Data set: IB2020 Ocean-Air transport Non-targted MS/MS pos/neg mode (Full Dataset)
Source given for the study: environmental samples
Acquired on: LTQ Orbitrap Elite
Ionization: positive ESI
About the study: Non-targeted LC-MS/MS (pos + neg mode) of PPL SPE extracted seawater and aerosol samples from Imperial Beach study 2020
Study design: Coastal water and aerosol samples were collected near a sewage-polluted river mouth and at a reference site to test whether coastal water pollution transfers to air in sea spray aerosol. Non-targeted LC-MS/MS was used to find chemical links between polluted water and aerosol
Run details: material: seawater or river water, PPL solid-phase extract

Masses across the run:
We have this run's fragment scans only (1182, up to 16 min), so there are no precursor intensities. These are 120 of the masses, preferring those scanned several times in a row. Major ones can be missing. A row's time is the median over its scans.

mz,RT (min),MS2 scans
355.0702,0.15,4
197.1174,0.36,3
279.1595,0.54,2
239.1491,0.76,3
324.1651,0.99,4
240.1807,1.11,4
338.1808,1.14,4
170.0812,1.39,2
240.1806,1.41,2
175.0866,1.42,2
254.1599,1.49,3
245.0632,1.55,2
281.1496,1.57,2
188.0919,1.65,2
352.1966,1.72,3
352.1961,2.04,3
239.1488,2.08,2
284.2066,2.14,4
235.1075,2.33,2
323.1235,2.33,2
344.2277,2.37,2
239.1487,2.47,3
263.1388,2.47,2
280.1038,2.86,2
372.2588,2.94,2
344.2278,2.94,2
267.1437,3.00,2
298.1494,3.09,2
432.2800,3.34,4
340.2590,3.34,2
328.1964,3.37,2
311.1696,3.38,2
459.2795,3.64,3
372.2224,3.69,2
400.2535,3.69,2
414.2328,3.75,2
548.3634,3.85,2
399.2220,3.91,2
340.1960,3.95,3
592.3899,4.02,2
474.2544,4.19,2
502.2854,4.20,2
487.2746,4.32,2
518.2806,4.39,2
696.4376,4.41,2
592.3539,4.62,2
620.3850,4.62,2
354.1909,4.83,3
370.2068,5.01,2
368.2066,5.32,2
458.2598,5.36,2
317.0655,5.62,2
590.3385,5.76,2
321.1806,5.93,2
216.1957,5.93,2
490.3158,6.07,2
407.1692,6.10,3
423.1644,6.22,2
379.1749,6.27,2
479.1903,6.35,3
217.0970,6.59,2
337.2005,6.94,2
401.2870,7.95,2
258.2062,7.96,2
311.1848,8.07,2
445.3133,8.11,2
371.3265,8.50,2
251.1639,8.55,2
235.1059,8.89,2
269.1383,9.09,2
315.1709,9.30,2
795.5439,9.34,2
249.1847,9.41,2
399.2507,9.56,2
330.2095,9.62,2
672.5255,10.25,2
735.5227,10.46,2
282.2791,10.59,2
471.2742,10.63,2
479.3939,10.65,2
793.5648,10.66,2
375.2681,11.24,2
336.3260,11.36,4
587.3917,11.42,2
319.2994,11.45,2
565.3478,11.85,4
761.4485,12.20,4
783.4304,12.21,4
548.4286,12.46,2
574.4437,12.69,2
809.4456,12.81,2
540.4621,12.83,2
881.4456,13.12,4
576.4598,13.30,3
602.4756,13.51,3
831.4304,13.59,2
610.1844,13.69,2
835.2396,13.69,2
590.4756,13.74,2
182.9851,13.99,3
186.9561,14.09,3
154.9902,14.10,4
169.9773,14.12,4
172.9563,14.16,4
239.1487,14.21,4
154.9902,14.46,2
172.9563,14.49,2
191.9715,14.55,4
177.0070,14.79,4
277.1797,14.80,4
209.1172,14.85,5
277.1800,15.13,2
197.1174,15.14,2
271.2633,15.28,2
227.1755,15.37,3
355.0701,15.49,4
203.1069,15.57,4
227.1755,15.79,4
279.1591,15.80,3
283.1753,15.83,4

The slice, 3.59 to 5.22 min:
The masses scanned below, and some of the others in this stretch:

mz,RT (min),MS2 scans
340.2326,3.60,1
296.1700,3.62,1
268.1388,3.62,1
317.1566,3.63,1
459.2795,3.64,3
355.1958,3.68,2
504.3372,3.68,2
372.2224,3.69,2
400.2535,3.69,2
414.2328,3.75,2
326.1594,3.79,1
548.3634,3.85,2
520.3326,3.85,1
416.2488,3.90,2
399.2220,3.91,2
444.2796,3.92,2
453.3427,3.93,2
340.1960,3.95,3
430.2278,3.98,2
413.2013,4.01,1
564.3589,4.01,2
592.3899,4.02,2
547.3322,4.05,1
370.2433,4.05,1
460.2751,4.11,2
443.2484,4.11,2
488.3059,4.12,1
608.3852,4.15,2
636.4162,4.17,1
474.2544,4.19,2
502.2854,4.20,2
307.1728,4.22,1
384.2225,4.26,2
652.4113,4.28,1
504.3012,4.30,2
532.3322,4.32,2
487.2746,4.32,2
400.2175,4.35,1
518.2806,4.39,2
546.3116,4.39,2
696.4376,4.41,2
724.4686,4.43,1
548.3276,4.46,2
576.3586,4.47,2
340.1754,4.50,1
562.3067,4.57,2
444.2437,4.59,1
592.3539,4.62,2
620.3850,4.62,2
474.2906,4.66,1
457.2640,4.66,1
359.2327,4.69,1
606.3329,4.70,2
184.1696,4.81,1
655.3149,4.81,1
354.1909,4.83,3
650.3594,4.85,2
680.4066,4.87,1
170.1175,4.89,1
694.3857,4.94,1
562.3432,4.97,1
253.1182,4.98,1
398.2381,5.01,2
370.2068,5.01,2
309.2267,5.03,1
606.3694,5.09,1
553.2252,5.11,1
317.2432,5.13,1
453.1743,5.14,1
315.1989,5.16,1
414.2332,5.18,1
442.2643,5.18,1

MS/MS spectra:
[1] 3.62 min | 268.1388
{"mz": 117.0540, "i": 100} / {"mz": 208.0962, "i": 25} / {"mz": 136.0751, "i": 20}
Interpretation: C10H22NO7+; most likely C10H18O7 as [M+NH4]+. No structure assigned. Estimated probability 0.96.
Annotated peaks: 117.0540 = C5H9O3+

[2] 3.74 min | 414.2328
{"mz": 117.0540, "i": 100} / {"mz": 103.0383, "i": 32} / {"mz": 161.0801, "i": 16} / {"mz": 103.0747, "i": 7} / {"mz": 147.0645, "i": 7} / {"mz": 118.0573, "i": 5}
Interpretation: C17H36NO10+; most likely C17H32O10 as [M+NH4]+. No structure assigned. Estimated probability 0.96. Likely class: Carboxylic acids and derivatives.
Annotated peaks: 161.0801 = C7H13O4+; 147.0645 = C6H11O4+; 117.0540 = C5H9O3+; 103.0747 = C5H11O2+; 103.0383 = C4H7O3+
Chance of each structure for C17H32O10 [M+NH4]+: COC(=O)CCOCCOCCOCCOCCOCCOCC(=O)OC 0.19; COC(=O)CCOCCOCCOCCOCCOCCOCCC(=O)O 0.09; CCOC(=O)COCCOCCOCCOCCOCCOCC(=O)OC (in silico) 0.08; something else 0.64

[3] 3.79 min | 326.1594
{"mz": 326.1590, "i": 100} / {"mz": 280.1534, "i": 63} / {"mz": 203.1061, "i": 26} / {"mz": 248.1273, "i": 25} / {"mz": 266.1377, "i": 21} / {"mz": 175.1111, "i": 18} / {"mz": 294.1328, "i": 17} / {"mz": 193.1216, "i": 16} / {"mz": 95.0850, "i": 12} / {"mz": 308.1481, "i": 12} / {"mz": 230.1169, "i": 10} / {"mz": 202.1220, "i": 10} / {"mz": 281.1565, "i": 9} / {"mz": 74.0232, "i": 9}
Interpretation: C16H24NO6+; most likely C16H23NO6 as [M+H]+. No structure assigned. Estimated probability 0.98.
Annotated peaks: 326.1590 = precursor; 308.1481 = C16H22NO5+ loss of H2O; 294.1328 = C15H20NO5+ loss of CH4O; 280.1534 = C15H22NO4+ loss of CH2O2; 266.1377 = C14H20NO4+ loss of C2H4O2; 248.1273 = C14H18NO3+ loss of C2H6O3; 230.1169 = C14H16NO2+; 203.1061 = C13H15O2+; 202.1220 = C13H16NO+; 193.1216 = C12H17O2+; 175.1111 = C12H15O+; 95.0850 = C7H11+; 74.0232 = C2H4NO2+

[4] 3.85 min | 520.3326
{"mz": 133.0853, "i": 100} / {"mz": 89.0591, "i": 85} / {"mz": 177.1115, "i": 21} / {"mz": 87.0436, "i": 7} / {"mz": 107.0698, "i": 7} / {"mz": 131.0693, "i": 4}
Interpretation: C22H46O12, seen as [M+NH4]+. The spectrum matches undecaethylene glycol, OCCOCCOCCOCCOCCOCCOCCOCCOCCOCCOCCO (MSI level 2).
Annotated peaks: 177.1115 = C8H17O4+ (piece *CCOCCOCCOCCO); 133.0853 = C6H13O3+ (piece *CCOCCOCCO); 131.0693 = C6H11O3+; 89.0591 = C4H9O2+ (piece *CCOCCO); 87.0436 = C4H7O2+

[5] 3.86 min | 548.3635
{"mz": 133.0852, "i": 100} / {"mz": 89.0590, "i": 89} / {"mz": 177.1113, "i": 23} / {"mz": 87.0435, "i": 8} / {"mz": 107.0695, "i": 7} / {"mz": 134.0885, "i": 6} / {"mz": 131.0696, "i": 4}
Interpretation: C24H54NO12+; most likely C24H50O12 as [M+NH4]+. No structure assigned. Estimated probability 0.95.
Annotated peaks: 177.1113 = C8H17O4+; 133.0852 = C6H13O3+; 131.0696 = C6H11O3+; 107.0695 = C4H11O3+; 89.0590 = C4H9O2+; 87.0435 = C4H7O2+
Chance of each structure for C24H50O12 [M+NH4]+: CCOCCOCCOCCOCCOCCOCCOCCOCCOCCOCCOCCO (in silico) 0.13; something else 0.87

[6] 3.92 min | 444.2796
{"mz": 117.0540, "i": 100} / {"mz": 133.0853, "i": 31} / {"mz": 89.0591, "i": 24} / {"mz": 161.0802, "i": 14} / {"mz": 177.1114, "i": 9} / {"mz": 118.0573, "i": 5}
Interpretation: C19H42NO10+; most likely C19H38O10 as [M+NH4]+. No structure assigned. Estimated probability 0.95.
Annotated peaks: 177.1114 = C8H17O4+; 161.0802 = C7H13O4+; 133.0853 = C6H13O3+; 117.0540 = C5H9O3+; 89.0591 = C4H9O2+

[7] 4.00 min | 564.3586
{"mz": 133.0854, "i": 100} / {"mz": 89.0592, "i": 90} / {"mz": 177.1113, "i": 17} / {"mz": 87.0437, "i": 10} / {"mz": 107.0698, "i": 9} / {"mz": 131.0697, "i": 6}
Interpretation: C24H50O13, [M+NH4]+: dodecaethylene glycol or an isomer (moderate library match). OCCOCCOCCOCCOCCOCCOCCOCCOCCOCCOCCOCCO.
Annotated peaks: 177.1113 = C8H17O4+; 133.0854 = C6H13O3+; 131.0697 = C6H11O3+; 89.0592 = C4H9O2+; 87.0437 = C4H7O2+

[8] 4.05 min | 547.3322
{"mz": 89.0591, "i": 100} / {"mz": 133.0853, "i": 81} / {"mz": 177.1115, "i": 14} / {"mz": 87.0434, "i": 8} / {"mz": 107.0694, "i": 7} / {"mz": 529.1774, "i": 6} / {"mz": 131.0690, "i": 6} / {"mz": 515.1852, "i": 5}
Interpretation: Appears at about the same time as scan 7, and the two masses fit one molecule, C24H50O13, as [M+NH4]+ there and [M+H]+ here. Likely dodecaethylene glycol, OCCOCCOCCOCCOCCOCCOCCOCCOCCOCCOCCOCCO (C24H50O13, [M+H]+). Estimated probability 0.82.
Annotated peaks: 177.1115 = C8H17O4+ (piece *CCOCCOCCOCCO); 133.0853 = C6H13O3+ (piece *CCOCCOCCO); 131.0690 = C6H11O3+; 107.0694 = C4H11O3+ (piece *OCCOCCO); 89.0591 = C4H9O2+ (piece *CCOCCO); 87.0434 = C4H7O2+
Chance of each structure for C24H50O13 [M+H]+: dodecaethylene glycol, OCCOCCOCCOCCOCCOCCOCCOCCOCCOCCOCCOCCO 0.82; something else 0.18

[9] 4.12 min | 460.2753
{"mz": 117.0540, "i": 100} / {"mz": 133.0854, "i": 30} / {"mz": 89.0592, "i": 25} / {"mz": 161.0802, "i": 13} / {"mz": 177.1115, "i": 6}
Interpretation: Likely COC(=O)COCCOCCOCCOCCOCCOCCOCCOCCO (C19H38O11, [M+NH4]+). Estimated probability 0.74.
Annotated peaks: 177.1115 = C8H17O4+ (piece *CCOCCOCCOCCO); 161.0802 = C7H13O4+; 133.0854 = C6H13O3+ (piece *CCOCCOCCO); 117.0540 = C5H9O3+; 89.0592 = C4H9O2+ (piece *CCOCCO)
Chance of each structure for C19H38O11 [M+NH4]+: COC(=O)COCCOCCOCCOCCOCCOCCOCCOCCO 0.74; O=C(O)CCOCCOCCOCCOCCOCCOCCOCCOCCO 0.05; something else 0.21

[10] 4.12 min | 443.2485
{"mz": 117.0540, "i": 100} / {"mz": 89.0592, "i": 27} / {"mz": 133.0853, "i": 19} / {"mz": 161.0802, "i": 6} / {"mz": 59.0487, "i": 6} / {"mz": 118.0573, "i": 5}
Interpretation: Comes out with scan 9, and together they fit one molecule, C19H38O11, as [M+NH4]+ there and [M+H]+ here. So this ion is probably C19H39O11+.
Annotated peaks: 161.0802 = C7H13O4+; 133.0853 = C6H13O3+; 117.0540 = C5H9O3+; 89.0592 = C4H9O2+; 59.0487 = C3H7O+
Chance of each structure for C19H38O11 [M+H]+: COC(=O)COCCOCCOCCOCCOCCOCCOCCOCCO 0.43; O=C(O)CCOCCOCCOCCOCCOCCOCCOCCOCCO 0.10; something else 0.47

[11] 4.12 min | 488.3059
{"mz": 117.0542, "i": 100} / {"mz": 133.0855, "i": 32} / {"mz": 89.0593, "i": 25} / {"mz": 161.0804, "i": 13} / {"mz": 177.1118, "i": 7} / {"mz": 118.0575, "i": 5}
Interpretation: C21H46NO11+; most likely C21H42O11 as [M+NH4]+. No structure assigned. Estimated probability 1.00.
Annotated peaks: 177.1118 = C8H17O4+; 161.0804 = C7H13O4+; 133.0855 = C6H13O3+; 117.0542 = C5H9O3+; 89.0593 = C4H9O2+
Chance of each structure for C21H42O11 [M+NH4]+: CCOCCOCCOCCOCCOCCOCCOCCOCCOCC(=O)OC 0.40; CCOC(=O)CCOCCOCCOCCOCCOCCOCCOCCOCCO 0.25; something else 0.35

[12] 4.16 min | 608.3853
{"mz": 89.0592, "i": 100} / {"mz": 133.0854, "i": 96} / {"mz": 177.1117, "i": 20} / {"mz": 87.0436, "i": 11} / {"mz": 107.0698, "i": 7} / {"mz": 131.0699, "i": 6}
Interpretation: [M+NH4]+ of C26H54O14. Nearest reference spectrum HO-PEG13-OH, OCCOCCOCCOCCOCCOCCOCCOCCOCCOCCOCCOCCOCCO; the fit is partial, so an isomer is as likely.
Annotated peaks: 177.1117 = C8H17O4+; 133.0854 = C6H13O3+; 89.0592 = C4H9O2+; 87.0436 = C4H7O2+

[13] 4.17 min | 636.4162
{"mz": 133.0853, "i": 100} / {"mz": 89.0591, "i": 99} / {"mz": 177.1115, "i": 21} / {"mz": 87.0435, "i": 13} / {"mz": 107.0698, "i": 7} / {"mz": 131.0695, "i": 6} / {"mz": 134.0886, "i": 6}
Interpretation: C28H62NO14+; most likely C28H58O14 as [M+NH4]+. No structure assigned. Estimated probability 0.94.
Annotated peaks: 177.1115 = C8H17O4+; 133.0853 = C6H13O3+; 131.0695 = C6H11O3+; 107.0698 = C4H11O3+; 89.0591 = C4H9O2+; 87.0435 = C4H7O2+
Chance of each structure for C28H58O14 [M+NH4]+: CCOCCOCCOCCOCCOCCOCCOCCOCCOCCOCCOCCOCCOCCO 0.19; OCCOCCOCCOCCOCCOCCOCCCCOCCOCCOCCOCCOCCOCCO (in silico) 0.13; something else 0.68

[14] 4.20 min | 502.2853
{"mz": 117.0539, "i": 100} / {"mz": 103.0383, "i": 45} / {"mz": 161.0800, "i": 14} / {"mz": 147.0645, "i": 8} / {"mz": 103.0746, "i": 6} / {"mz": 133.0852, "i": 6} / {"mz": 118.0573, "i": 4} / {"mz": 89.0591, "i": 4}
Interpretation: C21H44NO12+; most likely C21H40O12 as [M+NH4]+. No structure assigned. Estimated probability 0.98.
Annotated peaks: 161.0800 = C7H13O4+; 147.0645 = C6H11O4+; 133.0852 = C6H13O3+; 117.0539 = C5H9O3+; 103.0746 = C5H11O2+; 103.0383 = C4H7O3+; 89.0591 = C4H9O2+
Chance of each structure for C21H40O12 [M+NH4]+: COC(=O)CCOCCOCCOCCOCCOCCOCCOCCOCC(=O)OC 0.12; CCOC(=O)COCCOCCOCCOCCOCCOCCOCCOCC(=O)OC (in silico) 0.11; COC(=O)CCOCCOCCOCCOCCOCCOCCOCCOCCC(=O)O 0.06; CCOC(=O)CCOCCOCCOCCOCCOCCOCCOCCOCC(=O)O 0.04; something else 0.67

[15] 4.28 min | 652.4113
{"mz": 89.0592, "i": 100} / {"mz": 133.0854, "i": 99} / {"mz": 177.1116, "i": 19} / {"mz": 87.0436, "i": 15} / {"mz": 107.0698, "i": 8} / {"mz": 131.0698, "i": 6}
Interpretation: [M+NH4]+ of C28H58O15. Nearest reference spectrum HO-PEG14-OH, OCCOCCOCCOCCOCCOCCOCCOCCOCCOCCOCCOCCOCCOCCO; the fit is partial, so an isomer is as likely.
Annotated peaks: 177.1116 = C8H17O4+; 133.0854 = C6H13O3+; 131.0698 = C6H11O3+; 89.0592 = C4H9O2+; 87.0436 = C4H7O2+

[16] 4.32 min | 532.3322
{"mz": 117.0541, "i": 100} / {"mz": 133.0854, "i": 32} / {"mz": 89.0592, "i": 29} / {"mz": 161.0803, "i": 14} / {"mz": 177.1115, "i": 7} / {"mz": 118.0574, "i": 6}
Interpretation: C23H50NO12+; most likely C23H46O12 as [M+NH4]+. No structure assigned. Estimated probability 0.99.
Annotated peaks: 177.1115 = C8H17O4+; 161.0803 = C7H13O4+; 133.0854 = C6H13O3+; 117.0541 = C5H9O3+; 89.0592 = C4H9O2+

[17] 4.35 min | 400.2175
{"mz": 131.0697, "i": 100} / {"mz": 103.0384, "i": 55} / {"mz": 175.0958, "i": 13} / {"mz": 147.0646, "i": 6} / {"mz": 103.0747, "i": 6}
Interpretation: C16H34NO10+; most likely C16H30O10 as [M+NH4]+. No structure assigned. Estimated probability 0.93.
Annotated peaks: 175.0958 = C8H15O4+; 147.0646 = C6H11O4+; 131.0697 = C6H11O3+; 103.0747 = C5H11O2+; 103.0384 = C4H7O3+
Chance of each structure for C16H30O10 [M+NH4]+: CCOC(=O)COCCOCCOCCOCCOCCOCC(=O)O (in silico) 0.18; something else 0.82

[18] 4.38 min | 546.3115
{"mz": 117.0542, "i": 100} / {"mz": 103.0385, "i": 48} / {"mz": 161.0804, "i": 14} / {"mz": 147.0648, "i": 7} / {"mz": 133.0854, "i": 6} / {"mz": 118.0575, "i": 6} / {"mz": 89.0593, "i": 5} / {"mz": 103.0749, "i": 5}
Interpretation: C23H48NO13+; most likely C23H44O13 as [M+NH4]+. No structure assigned. Estimated probability 0.99.
Annotated peaks: 161.0804 = C7H13O4+; 147.0648 = C6H11O4+; 133.0854 = C6H13O3+; 117.0542 = C5H9O3+; 103.0749 = C5H11O2+; 103.0385 = C4H7O3+; 89.0593 = C4H9O2+
Chance of each structure for C23H44O13 [M+NH4]+: CCOC(=O)COCCOCCOCCOCCOCCOCCOCCOCCOCC(=O)OC (in silico) 0.13; COC(=O)CCOCCOCCOCCOCCOCCOCCOCCOCCOCC(=O)OC 0.08; COC(=O)COCCOCCOCCOCCOCCOCCOCCOCCOCCOC(C)=O 0.06; CCOC(=O)CCOCCOCCOCCOCCOCCOCCOCCOCCOCC(=O)O 0.04; COC(=O)CCOCCOCCOCCOCCOCCOCCOCCOCCOCCC(=O)O 0.03; something else 0.66

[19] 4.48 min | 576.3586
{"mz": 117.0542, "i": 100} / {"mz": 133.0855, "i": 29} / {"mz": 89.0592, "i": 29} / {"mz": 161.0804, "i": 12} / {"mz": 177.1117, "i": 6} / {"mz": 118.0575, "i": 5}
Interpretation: C25H54NO13+; most likely C25H50O13 as [M+NH4]+. No structure assigned. Estimated probability 0.99. Likely class: Carboxylic acids and derivatives.
Annotated peaks: 177.1117 = C8H17O4+; 161.0804 = C7H13O4+; 133.0855 = C6H13O3+; 117.0542 = C5H9O3+; 89.0592 = C4H9O2+
Chance of each structure for C25H50O13 [M+NH4]+: CCOCCOCCOCCOCCOCCOCCOCCOCCOCCOCCOCC(=O)OC 0.29; CCOC(=O)CCOCCOCCOCCOCCOCCOCCOCCOCCOCCOCCO 0.06; something else 0.65

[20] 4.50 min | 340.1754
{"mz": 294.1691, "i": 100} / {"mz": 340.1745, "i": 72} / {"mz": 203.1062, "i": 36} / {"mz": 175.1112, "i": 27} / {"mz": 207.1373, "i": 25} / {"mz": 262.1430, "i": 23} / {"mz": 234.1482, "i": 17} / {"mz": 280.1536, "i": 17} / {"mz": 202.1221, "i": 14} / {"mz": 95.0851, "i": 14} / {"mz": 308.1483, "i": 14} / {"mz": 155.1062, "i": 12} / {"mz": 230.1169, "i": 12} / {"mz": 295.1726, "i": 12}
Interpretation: C17H26NO6+; most likely C17H25NO6 as [M+H]+. No structure assigned. Estimated probability 0.98. Likely class: Carboxylic acids and derivatives.
Annotated peaks: 340.1745 = precursor; 308.1483 = C16H22NO5+ loss of CH4O; 294.1691 = C16H24NO4+ loss of CH2O2; 280.1536 = C15H22NO4+ loss of C2H4O2; 262.1430 = C15H20NO3+ loss of C2H6O3; 234.1482 = C14H20NO2+; 230.1169 = C14H16NO2+; 207.1373 = C13H19O2+; 203.1062 = C13H15O2+; 202.1221 = C13H16NO+; 175.1112 = C12H15O+; 155.1062 = C9H15O2+; 95.0851 = C7H11+

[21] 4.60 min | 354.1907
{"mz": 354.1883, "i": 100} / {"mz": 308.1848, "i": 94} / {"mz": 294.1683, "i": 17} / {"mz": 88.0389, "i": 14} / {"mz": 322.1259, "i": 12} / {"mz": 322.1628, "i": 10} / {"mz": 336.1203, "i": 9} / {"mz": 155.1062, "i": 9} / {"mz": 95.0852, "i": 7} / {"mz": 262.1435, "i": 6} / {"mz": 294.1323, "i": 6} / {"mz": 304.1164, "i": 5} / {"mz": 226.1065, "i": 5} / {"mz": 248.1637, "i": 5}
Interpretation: C18H28NO6+; most likely C18H27NO6 as [M+H]+. No structure assigned. Estimated probability 0.93.
Annotated peaks: 354.1883 = precursor; 322.1628 = C17H24NO5+ loss of CH4O; 308.1848 = C17H26NO4+ loss of CH2O2; 294.1683 = C16H24NO4+ loss of C2H4O2; 294.1323 = C15H20NO5+ loss of C3H8O; 262.1435 = C15H20NO3+ loss of C3H8O3; 248.1637 = C15H22NO2+; 226.1065 = C11H16NO4+; 155.1062 = C9H15O2+; 95.0852 = C7H11+; 88.0389 = C3H6NO2+

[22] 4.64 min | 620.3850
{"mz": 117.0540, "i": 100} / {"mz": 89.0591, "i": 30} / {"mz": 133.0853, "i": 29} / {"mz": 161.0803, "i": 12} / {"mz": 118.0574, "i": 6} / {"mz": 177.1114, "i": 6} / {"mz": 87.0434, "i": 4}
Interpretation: C27H58NO14+; most likely C27H54O14 as [M+NH4]+. No structure assigned. Estimated probability 0.99.
Annotated peaks: 177.1114 = C8H17O4+; 161.0803 = C7H13O4+; 133.0853 = C6H13O3+; 117.0540 = C5H9O3+; 89.0591 = C4H9O2+; 87.0434 = C4H7O2+
Chance of each structure for C27H54O14 [M+NH4]+: CCOCCOCCOCCOCCOCCOCCOCCOCCOCCOCCOCCOCC(=O)OC 0.42; something else 0.58

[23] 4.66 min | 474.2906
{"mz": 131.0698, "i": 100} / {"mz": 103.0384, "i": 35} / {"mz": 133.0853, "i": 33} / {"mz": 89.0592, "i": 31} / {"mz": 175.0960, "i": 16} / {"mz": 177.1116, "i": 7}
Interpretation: C20H44NO11+; most likely C20H40O11 as [M+NH4]+. No structure assigned. Estimated probability 0.99.
Annotated peaks: 177.1116 = C8H17O4+; 175.0960 = C8H15O4+; 133.0853 = C6H13O3+; 131.0698 = C6H11O3+; 103.0384 = C4H7O3+; 89.0592 = C4H9O2+
Chance of each structure for C20H40O11 [M+NH4]+: CCOC(=O)COCCOCCOCCOCCOCCOCCOCCOCCO (in silico) 0.19; COC(=O)CCOCCOCCOCCOCCOCCOCCOCCOCCO 0.04; something else 0.77

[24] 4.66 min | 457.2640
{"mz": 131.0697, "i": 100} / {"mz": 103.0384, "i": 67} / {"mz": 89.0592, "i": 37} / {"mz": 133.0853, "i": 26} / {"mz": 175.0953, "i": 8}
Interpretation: Appears at about the same time as scan 23, and together they fit one molecule, C20H40O11, as [M+NH4]+ there and [M+H]+ here. The ion is then C20H41O11+.
Annotated peaks: 175.0953 = C8H15O4+; 133.0853 = C6H13O3+; 131.0697 = C6H11O3+; 103.0384 = C4H7O3+; 89.0592 = C4H9O2+

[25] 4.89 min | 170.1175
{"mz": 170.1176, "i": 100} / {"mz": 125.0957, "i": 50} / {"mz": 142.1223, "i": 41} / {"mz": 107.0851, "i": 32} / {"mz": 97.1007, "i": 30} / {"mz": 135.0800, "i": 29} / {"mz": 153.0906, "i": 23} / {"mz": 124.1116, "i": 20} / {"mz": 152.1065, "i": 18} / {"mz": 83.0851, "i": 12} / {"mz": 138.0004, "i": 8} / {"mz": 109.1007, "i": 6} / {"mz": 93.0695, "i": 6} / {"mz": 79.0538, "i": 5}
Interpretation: Ion formula C9H16NO2+; adduct and structure open. Estimated probability 1.00.
Annotated peaks: 170.1176 = precursor; 153.0906 = C9H13O2+ loss of NH3; 152.1065 = C9H14NO+ loss of H2O; 142.1223 = C8H16NO+ loss of CO; 135.0800 = C9H11O+ loss of H2O + NH3; 125.0957 = C8H13O+ loss of CH3NO; 124.1116 = C8H14N+ loss of CH2O2; 109.1007 = C8H13+ loss of CH3NO2; 107.0851 = C8H11+ loss of CH5NO2; 97.1007 = C7H13+ loss of C2H3NO2; 93.0695 = C7H9+ loss of C2H7NO2; 83.0851 = C6H11+ loss of C3H5NO2; 79.0538 = C6H7+ loss of C3H9NO2

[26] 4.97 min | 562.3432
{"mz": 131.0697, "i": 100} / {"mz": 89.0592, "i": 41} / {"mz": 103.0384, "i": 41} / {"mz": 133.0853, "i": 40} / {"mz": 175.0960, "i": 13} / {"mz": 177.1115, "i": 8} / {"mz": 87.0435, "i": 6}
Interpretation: C24H52NO13+; most likely C24H48O13 as [M+NH4]+. No structure assigned. Estimated probability 0.99.
Annotated peaks: 177.1115 = C8H17O4+; 175.0960 = C8H15O4+; 133.0853 = C6H13O3+; 131.0697 = C6H11O3+; 103.0384 = C4H7O3+; 89.0592 = C4H9O2+; 87.0435 = C4H7O2+
Chance of each structure for C24H48O13 [M+NH4]+: CCOC(=O)COCCOCCOCCOCCOCCOCCOCCOCCOCCOCCO (in silico) 0.19; something else 0.81

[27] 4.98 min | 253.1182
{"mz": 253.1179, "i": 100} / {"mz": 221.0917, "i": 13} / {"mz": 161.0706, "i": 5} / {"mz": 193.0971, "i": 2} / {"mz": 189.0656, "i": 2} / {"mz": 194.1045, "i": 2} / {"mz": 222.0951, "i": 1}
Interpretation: C12H17N2O4+; most likely C12H16N2O4 as [M+H]+. No structure assigned. Estimated probability 0.98. Likely class: Benzene and substituted derivatives.
Annotated peaks: 253.1179 = precursor; 221.0917 = C11H13N2O3+ loss of CH4O; 194.1045 = C10H14N2O2+•; 193.0971 = C10H13N2O2+ loss of C2H4O2; 189.0656 = C10H9N2O2+; 161.0706 = C9H9N2O+ loss of C3H8O3
Chance of each structure for C12H16N2O4 [M+H]+: COC(=O)Nc1cc(C)c(NC(=O)OC)cc1C (in silico) 0.11; methyl 3-[5-(3-methoxy-3-oxopropyl)pyrazin-2-yl]propanoate, COC(=O)CCc1cnc(CCC(=O)OC)cn1 0.07; COC(=O)CCc1cnc(CCC(=O)OC)nc1 0.03; something else 0.79

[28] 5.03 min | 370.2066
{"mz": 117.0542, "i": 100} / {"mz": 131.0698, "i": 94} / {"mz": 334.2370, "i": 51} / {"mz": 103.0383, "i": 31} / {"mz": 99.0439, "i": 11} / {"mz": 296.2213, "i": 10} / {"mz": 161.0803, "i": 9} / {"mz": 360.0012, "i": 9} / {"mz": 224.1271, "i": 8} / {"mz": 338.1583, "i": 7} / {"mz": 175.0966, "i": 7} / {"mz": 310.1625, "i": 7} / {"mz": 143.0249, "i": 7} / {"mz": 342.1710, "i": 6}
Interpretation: C15H32NO9+; most likely C15H28O9 as [M+NH4]+. No structure assigned. Estimated probability 0.95.
Annotated peaks: 224.1271 = C12H18NO3+; 175.0966 = C8H15O4+; 161.0803 = C7H13O4+; 131.0698 = C6H11O3+; 117.0542 = C5H9O3+; 103.0383 = C4H7O3+; 99.0439 = C5H7O2+
Chance of each structure for C15H28O9 [M+NH4]+: CCOC(=O)COCCOCCOCCOCCOCC(=O)OC (in silico) 0.14; COC(=O)CCOCCOCCOCCOCCOCCC(=O)O 0.03; something else 0.83

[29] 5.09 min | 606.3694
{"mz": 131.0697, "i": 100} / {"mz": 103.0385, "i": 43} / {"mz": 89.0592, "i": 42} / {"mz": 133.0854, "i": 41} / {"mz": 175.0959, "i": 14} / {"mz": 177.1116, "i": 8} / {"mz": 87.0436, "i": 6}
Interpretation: C26H56NO14+; most likely C26H52O14 as [M+NH4]+. No structure assigned. Estimated probability 0.94.
Annotated peaks: 177.1116 = C8H17O4+; 175.0959 = C8H15O4+; 133.0854 = C6H13O3+; 131.0697 = C6H11O3+; 103.0385 = C4H7O3+; 89.0592 = C4H9O2+; 87.0436 = C4H7O2+
Chance of each structure for C26H52O14 [M+NH4]+: CCOC(=O)COCCOCCOCCOCCOCCOCCOCCOCCOCCOCCOCCO (in silico) 0.11; COC(=O)CCOCCOCCOCCOCCOCCOCCOCCOCCOCCOCCOCCO 0.06; something else 0.83

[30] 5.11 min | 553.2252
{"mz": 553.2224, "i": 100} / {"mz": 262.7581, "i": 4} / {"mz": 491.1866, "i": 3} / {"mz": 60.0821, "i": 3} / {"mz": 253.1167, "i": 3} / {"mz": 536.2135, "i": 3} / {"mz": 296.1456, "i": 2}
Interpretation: Ion formula C22H42KO13+; adduct and structure open. This ion alone may not settle the call.

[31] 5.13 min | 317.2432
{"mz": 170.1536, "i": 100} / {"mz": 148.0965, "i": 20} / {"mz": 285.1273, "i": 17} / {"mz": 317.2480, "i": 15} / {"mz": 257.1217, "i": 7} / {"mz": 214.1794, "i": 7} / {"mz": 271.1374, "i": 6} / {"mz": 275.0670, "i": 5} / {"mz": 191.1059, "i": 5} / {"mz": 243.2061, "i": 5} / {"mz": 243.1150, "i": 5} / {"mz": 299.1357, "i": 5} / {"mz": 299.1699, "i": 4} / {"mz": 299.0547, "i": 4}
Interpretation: Tentative composition C16H33N2O4+. Estimated probability 0.64.
Annotated peaks: 243.2061 = C13H27N2O2+ loss of C3H6O2; 214.1794 = C12H24NO2+; 170.1536 = C10H20NO+; 148.0965 = C6H14NO3+
Chance of each structure for C16H32N2O4 [M+H]+: CCCCCCCC(=O)NCCN(CCO)CC(=O)OCC (in silico) 0.10; CCCCCCCC(=O)NCCN(CCO)CCC(=O)OC (in silico) 0.04; something else 0.86

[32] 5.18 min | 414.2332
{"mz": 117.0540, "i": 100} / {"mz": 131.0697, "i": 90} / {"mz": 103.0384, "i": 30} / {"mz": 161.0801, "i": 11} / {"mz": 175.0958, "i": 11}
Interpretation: C17H36NO10+; most likely C17H32O10 as [M+NH4]+. No structure assigned. Estimated probability 0.98.
Annotated peaks: 175.0958 = C8H15O4+; 161.0801 = C7H13O4+; 131.0697 = C6H11O3+; 117.0540 = C5H9O3+; 103.0384 = C4H7O3+
Chance of each structure for C17H32O10 [M+NH4]+: CCOC(=O)COCCOCCOCCOCCOCCOCC(=O)OC (in silico) 0.16; COC(=O)CCOCCOCCOCCOCCOCCOCCC(=O)O 0.03; something else 0.81

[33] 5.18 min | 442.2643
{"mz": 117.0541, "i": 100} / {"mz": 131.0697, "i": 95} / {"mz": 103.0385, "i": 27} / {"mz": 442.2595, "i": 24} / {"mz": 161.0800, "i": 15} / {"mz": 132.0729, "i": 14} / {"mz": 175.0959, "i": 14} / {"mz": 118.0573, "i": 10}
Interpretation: C19H40NO10+; most likely C19H36O10 as [M+NH4]+. No structure assigned. Estimated probability 0.92.
Annotated peaks: 442.2595 = precursor; 175.0959 = C8H15O4+; 161.0800 = C7H13O4+; 131.0697 = C6H11O3+; 117.0541 = C5H9O3+; 103.0385 = C4H7O3+

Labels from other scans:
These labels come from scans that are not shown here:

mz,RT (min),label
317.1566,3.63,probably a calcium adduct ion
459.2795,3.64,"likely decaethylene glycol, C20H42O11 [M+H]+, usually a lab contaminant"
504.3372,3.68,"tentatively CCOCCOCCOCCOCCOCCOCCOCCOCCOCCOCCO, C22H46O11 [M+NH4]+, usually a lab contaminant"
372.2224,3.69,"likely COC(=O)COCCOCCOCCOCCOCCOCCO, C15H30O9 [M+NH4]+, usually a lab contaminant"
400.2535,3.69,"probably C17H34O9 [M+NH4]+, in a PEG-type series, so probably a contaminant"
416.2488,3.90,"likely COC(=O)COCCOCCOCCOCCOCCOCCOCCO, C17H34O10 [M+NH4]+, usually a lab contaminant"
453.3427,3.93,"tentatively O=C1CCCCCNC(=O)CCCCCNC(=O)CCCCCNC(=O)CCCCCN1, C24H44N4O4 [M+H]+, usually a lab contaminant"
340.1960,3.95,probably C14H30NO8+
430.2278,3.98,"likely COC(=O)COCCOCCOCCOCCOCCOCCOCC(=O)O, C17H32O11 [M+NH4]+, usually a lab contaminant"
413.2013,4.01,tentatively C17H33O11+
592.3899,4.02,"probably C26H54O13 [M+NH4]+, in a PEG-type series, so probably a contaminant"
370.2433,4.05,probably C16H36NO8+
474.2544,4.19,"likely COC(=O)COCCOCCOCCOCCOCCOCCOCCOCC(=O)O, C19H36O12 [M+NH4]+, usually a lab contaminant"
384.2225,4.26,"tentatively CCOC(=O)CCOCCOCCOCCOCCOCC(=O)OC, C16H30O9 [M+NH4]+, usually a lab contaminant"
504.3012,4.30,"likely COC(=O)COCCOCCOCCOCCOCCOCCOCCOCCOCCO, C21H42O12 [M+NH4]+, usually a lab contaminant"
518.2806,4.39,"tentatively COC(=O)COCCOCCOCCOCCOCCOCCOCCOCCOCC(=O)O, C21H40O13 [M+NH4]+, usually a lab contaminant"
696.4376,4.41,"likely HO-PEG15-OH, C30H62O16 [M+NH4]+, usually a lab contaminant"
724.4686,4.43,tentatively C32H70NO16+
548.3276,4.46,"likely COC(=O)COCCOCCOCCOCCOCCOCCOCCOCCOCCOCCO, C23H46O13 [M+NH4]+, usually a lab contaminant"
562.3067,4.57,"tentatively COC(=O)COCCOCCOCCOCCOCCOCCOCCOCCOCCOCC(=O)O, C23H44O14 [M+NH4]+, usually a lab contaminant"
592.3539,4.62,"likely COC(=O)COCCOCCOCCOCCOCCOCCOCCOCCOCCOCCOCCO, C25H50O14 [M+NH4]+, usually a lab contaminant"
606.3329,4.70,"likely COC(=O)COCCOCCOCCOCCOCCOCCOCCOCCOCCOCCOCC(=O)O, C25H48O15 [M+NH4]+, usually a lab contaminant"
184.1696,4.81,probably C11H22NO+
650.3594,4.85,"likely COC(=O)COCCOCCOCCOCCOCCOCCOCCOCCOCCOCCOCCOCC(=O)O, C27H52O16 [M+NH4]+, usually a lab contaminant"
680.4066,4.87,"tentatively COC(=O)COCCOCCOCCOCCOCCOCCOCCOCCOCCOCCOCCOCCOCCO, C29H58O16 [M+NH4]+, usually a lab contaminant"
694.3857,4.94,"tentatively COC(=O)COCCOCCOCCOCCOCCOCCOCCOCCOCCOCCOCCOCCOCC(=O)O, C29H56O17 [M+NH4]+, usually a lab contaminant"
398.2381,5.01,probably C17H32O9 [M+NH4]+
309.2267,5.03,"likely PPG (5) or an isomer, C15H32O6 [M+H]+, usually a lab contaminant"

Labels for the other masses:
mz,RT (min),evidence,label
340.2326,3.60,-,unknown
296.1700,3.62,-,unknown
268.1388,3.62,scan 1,probably C10H18O7 [M+NH4]+
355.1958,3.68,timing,"probably [M+H]+ of the molecule that gives 372.2224 (likely COC(=O)COCCOCCOCCOCCOCCOCCO), usually a lab contaminant"
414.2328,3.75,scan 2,probably C17H32O10 [M+NH4]+
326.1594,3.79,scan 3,probably C16H23NO6 [M+H]+
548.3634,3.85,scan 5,"probably C24H50O12 [M+NH4]+, in a PEG-type series, so probably a contaminant"
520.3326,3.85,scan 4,"putatively undecaethylene glycol, C22H46O12 [M+NH4]+, usually a lab contaminant"
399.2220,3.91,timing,"probably [M+H]+ of the molecule that gives 416.2488 (likely COC(=O)COCCOCCOCCOCCOCCOCCOCCO), usually a lab contaminant"
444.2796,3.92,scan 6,"probably C19H38O10 [M+NH4]+, in a PEG-type series, so probably a contaminant"
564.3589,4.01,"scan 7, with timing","probably [M+NH4]+ of the molecule that gives 547.3322 (likely dodecaethylene glycol), usually a lab contaminant"
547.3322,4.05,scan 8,"likely dodecaethylene glycol, C24H50O13 [M+H]+, usually a lab contaminant"
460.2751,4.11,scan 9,"likely COC(=O)COCCOCCOCCOCCOCCOCCOCCOCCO, C19H38O11 [M+NH4]+, usually a lab contaminant"
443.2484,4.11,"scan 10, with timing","probably [M+H]+ of the molecule that gives 460.2751 (likely COC(=O)COCCOCCOCCOCCOCCOCCOCCOCCO), usually a lab contaminant"
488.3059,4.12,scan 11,"probably C21H42O11 [M+NH4]+, in a PEG-type series, so probably a contaminant"
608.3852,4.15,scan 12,"tentatively HO-PEG13-OH or an isomer, C26H54O14 [M+NH4]+, usually a lab contaminant"
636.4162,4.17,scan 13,"probably C28H58O14 [M+NH4]+, in a PEG-type series, so probably a contaminant"
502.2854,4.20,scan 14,probably C21H40O12 [M+NH4]+
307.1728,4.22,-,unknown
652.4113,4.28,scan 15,"tentatively HO-PEG14-OH or an isomer, C28H58O15 [M+NH4]+, usually a lab contaminant"
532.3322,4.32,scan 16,"probably C23H46O12 [M+NH4]+, in a PEG-type series, so probably a contaminant"
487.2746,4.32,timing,"probably [M+H]+ of the molecule that gives 504.3012 (likely COC(=O)COCCOCCOCCOCCOCCOCCOCCOCCOCCO), usually a lab contaminant"
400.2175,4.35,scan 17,probably C16H30O10 [M+NH4]+
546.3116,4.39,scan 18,probably C23H44O13 [M+NH4]+
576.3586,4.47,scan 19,"probably C25H50O13 [M+NH4]+, in a PEG-type series, so probably a contaminant"
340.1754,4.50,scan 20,probably C17H25NO6 [M+H]+
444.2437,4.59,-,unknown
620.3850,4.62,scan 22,"probably C27H54O14 [M+NH4]+, in a PEG-type series, so probably a contaminant"
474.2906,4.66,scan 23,probably C20H40O11 [M+NH4]+
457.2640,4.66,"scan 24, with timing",probably [M+H]+ of the molecule that gives 474.2906 (C20H40O11)
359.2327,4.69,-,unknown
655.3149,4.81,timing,"probably [M+Na]+ of the molecule that gives 650.3594 (C27H52O16), usually a lab contaminant"
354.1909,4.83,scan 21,probably C18H27NO6 [M+H]+
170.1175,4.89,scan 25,C9H16NO2+
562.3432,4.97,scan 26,probably C24H48O13 [M+NH4]+
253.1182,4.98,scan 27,probably C12H16N2O4 [M+H]+
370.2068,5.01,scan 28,"probably C15H28O9 [M+NH4]+, in a PEG-type series, so probably a contaminant"
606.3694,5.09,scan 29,probably C26H52O14 [M+NH4]+
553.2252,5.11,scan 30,probably C22H42KO13+
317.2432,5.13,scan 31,tentatively C16H33N2O4+
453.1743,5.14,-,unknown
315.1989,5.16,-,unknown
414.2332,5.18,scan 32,"probably C17H32O10 [M+NH4]+, in a PEG-type series, so probably a contaminant"
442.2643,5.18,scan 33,probably C19H36O10 [M+NH4]+

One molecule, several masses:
- At 3.69 min, 2 masses probably come from one molecule, likely COC(=O)COCCOCCOCCOCCOCCOCCO (C15H30O9), usually a lab contaminant: 372.2224 [M+NH4]+ and 355.1958 [M+H]+.
- At 3.90 min, 2 masses probably come from one molecule, likely COC(=O)COCCOCCOCCOCCOCCOCCOCCO (C17H34O10), usually a lab contaminant: 416.2488 [M+NH4]+ and 399.2220 [M+H]+.
- At 4.05 min, 2 masses probably come from one molecule, likely dodecaethylene glycol (C24H50O13), usually a lab contaminant: 547.3322 [M+H]+ and 564.3589 [M+NH4]+.
- At 4.11 min, 2 masses probably come from one molecule, likely COC(=O)COCCOCCOCCOCCOCCOCCOCCOCCO (C19H38O11), usually a lab contaminant: 460.2751 [M+NH4]+ and 443.2484 [M+H]+.
- At 4.30 min, 2 masses probably come from one molecule, likely COC(=O)COCCOCCOCCOCCOCCOCCOCCOCCOCCO (C21H42O12), usually a lab contaminant: 504.3012 [M+NH4]+ and 487.2746 [M+H]+.
- At 4.66 min, 2 masses probably come from one molecule, C20H40O11: 474.2906 [M+NH4]+ and 457.2640 [M+H]+.
- At 4.85 min, 2 masses probably come from one molecule, likely COC(=O)COCCOCCOCCOCCOCCOCCOCCOCCOCCOCCOCCOCC(=O)O (C27H52O16), usually a lab contaminant: 650.3594 [M+NH4]+ and 655.3149 [M+Na]+.